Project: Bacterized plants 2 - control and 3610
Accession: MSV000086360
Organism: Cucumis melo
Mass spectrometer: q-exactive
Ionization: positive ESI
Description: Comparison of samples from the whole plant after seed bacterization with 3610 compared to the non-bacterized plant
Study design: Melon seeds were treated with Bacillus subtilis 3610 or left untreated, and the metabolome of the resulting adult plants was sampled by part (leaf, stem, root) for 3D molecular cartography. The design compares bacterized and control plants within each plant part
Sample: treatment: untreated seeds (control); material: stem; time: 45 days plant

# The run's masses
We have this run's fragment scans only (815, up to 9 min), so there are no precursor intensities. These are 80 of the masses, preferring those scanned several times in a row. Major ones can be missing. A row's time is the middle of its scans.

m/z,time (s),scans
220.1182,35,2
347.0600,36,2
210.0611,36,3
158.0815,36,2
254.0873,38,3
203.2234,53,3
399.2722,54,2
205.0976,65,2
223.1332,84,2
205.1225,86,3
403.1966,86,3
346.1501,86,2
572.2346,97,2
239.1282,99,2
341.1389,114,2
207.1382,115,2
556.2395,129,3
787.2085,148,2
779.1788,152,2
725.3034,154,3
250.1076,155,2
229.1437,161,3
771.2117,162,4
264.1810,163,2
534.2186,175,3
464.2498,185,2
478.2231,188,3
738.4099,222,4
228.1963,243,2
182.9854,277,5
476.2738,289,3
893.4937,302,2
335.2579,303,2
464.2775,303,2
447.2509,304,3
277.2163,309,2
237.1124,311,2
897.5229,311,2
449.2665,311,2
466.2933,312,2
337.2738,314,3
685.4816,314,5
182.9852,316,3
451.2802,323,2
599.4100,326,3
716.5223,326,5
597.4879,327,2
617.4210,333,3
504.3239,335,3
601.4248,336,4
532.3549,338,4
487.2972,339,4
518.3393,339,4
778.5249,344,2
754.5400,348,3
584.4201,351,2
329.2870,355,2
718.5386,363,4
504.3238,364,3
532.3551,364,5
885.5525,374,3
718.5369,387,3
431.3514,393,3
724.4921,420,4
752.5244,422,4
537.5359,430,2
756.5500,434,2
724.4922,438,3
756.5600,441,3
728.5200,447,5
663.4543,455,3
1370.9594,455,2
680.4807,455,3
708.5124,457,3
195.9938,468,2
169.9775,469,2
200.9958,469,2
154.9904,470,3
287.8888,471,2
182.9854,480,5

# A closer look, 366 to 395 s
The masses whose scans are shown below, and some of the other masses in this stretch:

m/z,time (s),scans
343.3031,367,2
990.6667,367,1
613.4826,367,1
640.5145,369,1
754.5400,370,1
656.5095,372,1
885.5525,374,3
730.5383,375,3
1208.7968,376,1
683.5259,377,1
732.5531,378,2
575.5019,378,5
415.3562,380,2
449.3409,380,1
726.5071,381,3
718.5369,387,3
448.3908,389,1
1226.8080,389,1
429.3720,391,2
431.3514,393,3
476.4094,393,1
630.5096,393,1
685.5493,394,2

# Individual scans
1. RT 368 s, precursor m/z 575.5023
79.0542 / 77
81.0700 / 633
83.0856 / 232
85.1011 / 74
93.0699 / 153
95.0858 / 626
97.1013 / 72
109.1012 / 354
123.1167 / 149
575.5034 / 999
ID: Low-mass fragments fit 123.1167 C9H15+, 109.1012 C8H13+, 97.1013 C7H13+, 95.0858 C7H11+, 93.0699 C7H9+, 85.1011 C6H13+, 83.0856 C6H11+, 81.0700 C6H9+, 79.0542 C6H7+. Ranked ion formulas (unconfirmed): C37H67O4+ 0.38.

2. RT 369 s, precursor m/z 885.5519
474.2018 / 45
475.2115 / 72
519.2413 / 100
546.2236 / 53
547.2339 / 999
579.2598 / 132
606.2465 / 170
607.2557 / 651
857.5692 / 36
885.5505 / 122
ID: Tentatively Pheophytin-b, C=Cc1c(C)c2cc3nc(c4c5[nH]c(cc6nc(cc1[nH]2)C(C=O)=C6CC)c(C)c5C(=O)C4C(=O)OC)C(CCC(=O)OCC=C(C)CCCC(C)CCCC(C)CCCC(C)C)C3C or a related isomer (C55H72N4O6, [M+H]+). Likely class: Tetrapyrroles and derivatives.
Peaks: 474.2018 = C27H28N3O5+; 547.2339 = C33H31N4O4+; 579.2598 = C34H35N4O5+; 606.2465 = C35H34N4O6+•; 607.2557 = C35H35N4O6+; 885.5505 = precursor

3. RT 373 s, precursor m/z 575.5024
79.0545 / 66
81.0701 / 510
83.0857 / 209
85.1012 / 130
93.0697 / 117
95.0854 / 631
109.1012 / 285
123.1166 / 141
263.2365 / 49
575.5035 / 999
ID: Ranked ion formulas (unconfirmed): C37H67O4+ 0.56. Top candidate: [M+H]+ of C37H66O4. Assuming C37H67O4+: assigned product ions: 263.2365 C18H31O+, 123.1166 C9H15+, 109.1012 C8H13+, 95.0854 C7H11+, 93.0697 C7H9+, 85.1012 C6H13+, 83.0857 C6H11+, 81.0701 C6H9+, 79.0545 C6H7+.

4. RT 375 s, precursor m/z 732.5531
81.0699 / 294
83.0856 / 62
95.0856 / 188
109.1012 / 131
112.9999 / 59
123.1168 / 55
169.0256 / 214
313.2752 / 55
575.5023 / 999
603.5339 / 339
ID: Likely formula C40H75O8P ([M+NH4]+, ion C40H79NO8P+). Likely class: Glycerophospholipids.
Peaks: 81.0699 = C6H9+; 83.0856 = C6H11+; 95.0856 = C7H11+; 109.1012 = C8H13+; 112.9999 = CH6O4P+; 123.1168 = C9H15+; 169.0256 = C4H10O5P+; 575.5023 = C37H67O4+; 603.5339 = C39H71O4+

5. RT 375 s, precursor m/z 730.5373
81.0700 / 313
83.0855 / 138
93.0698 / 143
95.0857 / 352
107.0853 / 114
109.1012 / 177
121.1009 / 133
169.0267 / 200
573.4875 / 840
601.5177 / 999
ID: Tentative composition C40H77NO8P+.
Peaks: 81.0700 = C6H9+; 83.0855 = C6H11+; 93.0698 = C7H9+; 95.0857 = C7H11+; 107.0853 = C8H11+; 109.1012 = C8H13+; 121.1009 = C9H13+; 169.0267 = C4H10O5P+; 573.4875 = C37H65O4+; 601.5177 = C39H69O4+

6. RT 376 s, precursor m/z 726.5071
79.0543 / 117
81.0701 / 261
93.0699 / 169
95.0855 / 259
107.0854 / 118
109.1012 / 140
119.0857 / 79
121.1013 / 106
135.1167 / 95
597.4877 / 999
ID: Tentatively CCC=CCC=CCC=CCCCCCCCC(=O)OC(COC(=O)CCCCCCCC=CCC=CCCCCC)COP(=O)(O)OC or a related isomer (C40H69O8P, [M+NH4]+). Likely class: Glycerophospholipids.
Peaks: 79.0543 = C6H7+; 81.0701 = C6H9+; 93.0699 = C7H9+; 95.0855 = C7H11+; 107.0854 = C8H11+; 109.1012 = C8H13+; 119.0857 = C9H11+; 121.1013 = C9H13+; 135.1167 = C10H15+

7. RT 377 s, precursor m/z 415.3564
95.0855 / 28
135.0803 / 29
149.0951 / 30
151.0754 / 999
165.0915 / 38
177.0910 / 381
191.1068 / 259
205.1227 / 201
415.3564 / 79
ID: Tentative composition C28H47O2+. Likely class: Prenol lipids.
Peaks: 151.0754 = C9H11O2+; 177.0910 = C11H13O2+; 191.1068 = C12H15O2+; 205.1227 = C13H17O2+; 415.3564 = precursor
Possible structures for C28H46O2 [M+H]+ (probability): 0.28 CC(C)=CCCC(C)CCCC(C)CCCC1(C)CCc2cc(O)c(C)c(C)c2O1; 0.13 CC(C)=CCCC(C)CCCC(C)CCCC1(C)CCc2c(C)c(O)cc(C)c2O1; 0.59 something else

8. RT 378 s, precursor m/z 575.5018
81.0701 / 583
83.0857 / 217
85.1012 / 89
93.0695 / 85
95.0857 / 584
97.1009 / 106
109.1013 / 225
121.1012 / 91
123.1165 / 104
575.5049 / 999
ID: Tentative composition C37H67O4+. This spectrum alone may not be enough to confirm it.
Peaks: 81.0701 = C6H9+; 83.0857 = C6H11+; 85.1012 = C6H13+; 93.0695 = C7H9+; 95.0857 = C7H11+; 97.1009 = C7H13+; 109.1013 = C8H13+; 121.1012 = C9H13+; 123.1165 = C9H15+; 575.5049 = precursor

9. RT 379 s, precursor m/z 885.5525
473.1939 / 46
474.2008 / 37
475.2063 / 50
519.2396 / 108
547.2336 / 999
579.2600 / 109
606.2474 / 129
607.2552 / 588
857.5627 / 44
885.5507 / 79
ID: Tentatively Pheophytin-b, C=Cc1c(C)c2cc3nc(c4c5[nH]c(cc6nc(cc1[nH]2)C(C=O)=C6CC)c(C)c5C(=O)C4C(=O)OC)C(CCC(=O)OCC=C(C)CCCC(C)CCCC(C)CCCC(C)C)C3C or a related isomer (C55H72N4O6, [M+H]+). Likely class: Tetrapyrroles and derivatives.
Peaks: 475.2063 = C36H27O+; 519.2396 = C32H31N4O3+; 547.2336 = C33H31N4O4+; 579.2600 = C34H35N4O5+; 606.2474 = C35H34N4O6+•; 607.2552 = C35H35N4O6+; 885.5507 = precursor

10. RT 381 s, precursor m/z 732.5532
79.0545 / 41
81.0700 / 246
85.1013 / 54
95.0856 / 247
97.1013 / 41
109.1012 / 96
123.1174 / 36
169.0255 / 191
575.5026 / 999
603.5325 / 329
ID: Likely formula C40H75O8P ([M+NH4]+, ion C40H79NO8P+). Likely class: Glycerophospholipids.
Peaks: 79.0545 = C6H7+; 81.0700 = C6H9+; 85.1013 = C6H13+; 95.0856 = C7H11+; 97.1013 = C7H13+; 109.1012 = C8H13+; 169.0255 = C4H10O5P+; 575.5026 = C37H67O4+

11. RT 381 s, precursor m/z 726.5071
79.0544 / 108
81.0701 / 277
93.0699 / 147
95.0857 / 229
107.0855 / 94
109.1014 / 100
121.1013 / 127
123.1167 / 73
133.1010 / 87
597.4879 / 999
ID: Tentatively CCC=CCC=CCC=CCCCCCCCC(=O)OC(COC(=O)CCCCCCCC=CCC=CCCCCC)COP(=O)(O)OC or a related isomer (C40H69O8P, [M+NH4]+). Likely class: Glycerophospholipids.
Peaks: 79.0544 = C6H7+; 81.0701 = C6H9+; 93.0699 = C7H9+; 95.0857 = C7H11+; 107.0855 = C8H11+; 109.1014 = C8H13+; 121.1013 = C9H13+; 123.1167 = C9H15+; 133.1010 = C10H13+

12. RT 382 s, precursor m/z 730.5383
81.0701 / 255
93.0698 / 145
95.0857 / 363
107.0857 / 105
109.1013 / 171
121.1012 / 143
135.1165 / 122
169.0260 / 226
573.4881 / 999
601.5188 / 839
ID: Likely formula C40H73O8P ([M+NH4]+, ion C40H77NO8P+). Likely class: Glycerophospholipids.
Peaks: 81.0701 = C6H9+; 93.0698 = C7H9+; 95.0857 = C7H11+; 107.0857 = C8H11+; 109.1013 = C8H13+; 121.1012 = C9H13+; 135.1165 = C10H15+; 169.0260 = C4H10O5P+; 573.4881 = C37H65O4+; 601.5188 = C39H69O4+
Possible structures for C40H73O8P [M+NH4]+ (probability): 0.10 CCC=CCC=CCC=CCCCCCCCCCC(=O)OC(COC(=O)CCCCCCCCCCCCCCC)COP(=O)(O)OC; 0.05 CCC=CCC=CCC=CCCCCCCCC(=O)OC(COC(=O)CCCCCCCCCCCCCCC)COP(=O)(O)OCCC (in silico); 0.04 CCC=CCC=CCC=CCCCCCCCC(=O)OC(COC(=O)CCCCCCCCCCCCCCCCC)COP(=O)(O)OC; 0.81 something else

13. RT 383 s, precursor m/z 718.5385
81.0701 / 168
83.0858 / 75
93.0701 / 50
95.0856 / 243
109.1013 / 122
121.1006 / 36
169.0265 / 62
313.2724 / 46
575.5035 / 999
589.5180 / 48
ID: Tentatively 1-palmitoyl-2-linoleoyl-glycero-3-phosphoethanol, CCCCCC=CCC=CCCCCCCCC(=O)OC(COC(=O)CCCCCCCCCCCCCCC)COP(=O)(O)OCC or a related isomer (C39H73O8P, [M+NH4]+). Likely class: Glycerophospholipids.
Peaks: 81.0701 = C6H9+; 83.0858 = C6H11+; 93.0701 = C7H9+; 95.0856 = C7H11+; 109.1013 = C8H13+; 169.0265 = C4H10O5P+; 575.5035 = C37H67O4+; 589.5180 = C38H69O4+

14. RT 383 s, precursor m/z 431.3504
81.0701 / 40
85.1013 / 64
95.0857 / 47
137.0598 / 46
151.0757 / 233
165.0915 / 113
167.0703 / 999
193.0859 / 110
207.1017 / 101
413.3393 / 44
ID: Likely formula C28H46O3 ([M+H]+, ion C28H47O3+).
Peaks: 81.0701 = C6H9+; 85.1013 = C6H13+; 95.0857 = C7H11+; 137.0598 = C8H9O2+; 151.0757 = C9H11O2+; 165.0915 = C10H13O2+; 167.0703 = C9H11O3+; 193.0859 = C11H13O3+; 207.1017 = C12H15O3+
Possible structures for C28H46O3 [M+H]+ (probability): 0.25 CC(=CCC1=C(O)C(C)=C(C)C(=O)C1=O)CCCC(C)CCCC(C)CCCC(C)C; 0.19 CC1=C(C)C2=C(CCC(C)(CCCC(C)CCCC(C)CCCC(C)C)O2)C(=O)C1=O; 0.03 2-hexadecyl-2,7,8-trimethyl-3,4-dihydrochromene-5,6-dione, CCCCCCCCCCCCCCCCC1(C)CCC2=C(O1)C(C)=C(C)C(=O)C2=O; 0.53 something else

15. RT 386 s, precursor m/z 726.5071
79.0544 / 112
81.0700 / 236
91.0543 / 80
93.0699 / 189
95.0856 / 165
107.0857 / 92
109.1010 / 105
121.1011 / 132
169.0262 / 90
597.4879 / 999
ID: Tentatively CCC=CCC=CCC=CCCCCCCCC(=O)OC(COC(=O)CCCCCCCC=CCC=CCCCCC)COP(=O)(O)OC or a related isomer (C40H69O8P, [M+NH4]+). Likely class: Glycerophospholipids.
Peaks: 79.0544 = C6H7+; 81.0700 = C6H9+; 91.0543 = C7H7+; 93.0699 = C7H9+; 95.0856 = C7H11+; 107.0857 = C8H11+; 109.1010 = C8H13+; 121.1011 = C9H13+; 169.0262 = C4H10O5P+

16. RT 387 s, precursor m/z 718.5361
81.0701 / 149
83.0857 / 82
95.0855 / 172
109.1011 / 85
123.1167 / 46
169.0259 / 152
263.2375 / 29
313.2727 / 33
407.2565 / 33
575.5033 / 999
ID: Tentatively 1-palmitoyl-2-linoleoyl-glycero-3-phosphoethanol, CCCCCC=CCC=CCCCCCCCC(=O)OC(COC(=O)CCCCCCCCCCCCCCC)COP(=O)(O)OCC or a related isomer (C39H73O8P, [M+NH4]+). Likely class: Glycerophospholipids.
Peaks: 81.0701 = C6H9+; 83.0857 = C6H11+; 95.0855 = C7H11+; 109.1011 = C8H13+; 123.1167 = C9H15+; 169.0259 = C4H10O5P+; 575.5033 = C37H67O4+

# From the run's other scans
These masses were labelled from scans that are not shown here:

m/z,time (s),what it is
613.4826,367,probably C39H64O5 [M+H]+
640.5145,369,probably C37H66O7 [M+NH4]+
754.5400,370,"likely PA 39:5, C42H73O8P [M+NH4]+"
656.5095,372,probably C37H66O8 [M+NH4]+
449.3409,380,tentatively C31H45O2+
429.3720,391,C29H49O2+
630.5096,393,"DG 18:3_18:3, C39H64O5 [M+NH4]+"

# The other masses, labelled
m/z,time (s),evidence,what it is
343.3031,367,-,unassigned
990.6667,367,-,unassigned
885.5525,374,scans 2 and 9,"tentatively Pheophytin-b or an isomer, C55H72N4O6 [M+H]+"
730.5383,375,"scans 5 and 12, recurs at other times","probably C40H73O8P [M+NH4]+ (perhaps background, or a peak's tail)"
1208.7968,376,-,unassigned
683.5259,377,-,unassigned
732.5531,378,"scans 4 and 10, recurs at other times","probably C40H75O8P [M+NH4]+ (perhaps background, or a peak's tail)"
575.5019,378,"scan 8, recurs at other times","tentatively C37H67O4+ (perhaps background, or a peak's tail)"
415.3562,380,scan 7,tentatively C28H47O2+
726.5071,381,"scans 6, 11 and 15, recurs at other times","tentatively CCC=CCC=CCC=CCCCCCCCC(=O)OC(COC(=O)CCCCCCCC=CCC=CCCCCC)COP(=O)(O)OC or an isomer, C40H69O8P [M+NH4]+ (perhaps background, or a peak's tail)"
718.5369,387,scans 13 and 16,"tentatively 1-palmitoyl-2-linoleoyl-glycero-3-phosphoethanol or an isomer, C39H73O8P [M+NH4]+"
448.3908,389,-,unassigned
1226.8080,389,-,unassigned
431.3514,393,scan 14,probably C28H46O3 [M+H]+
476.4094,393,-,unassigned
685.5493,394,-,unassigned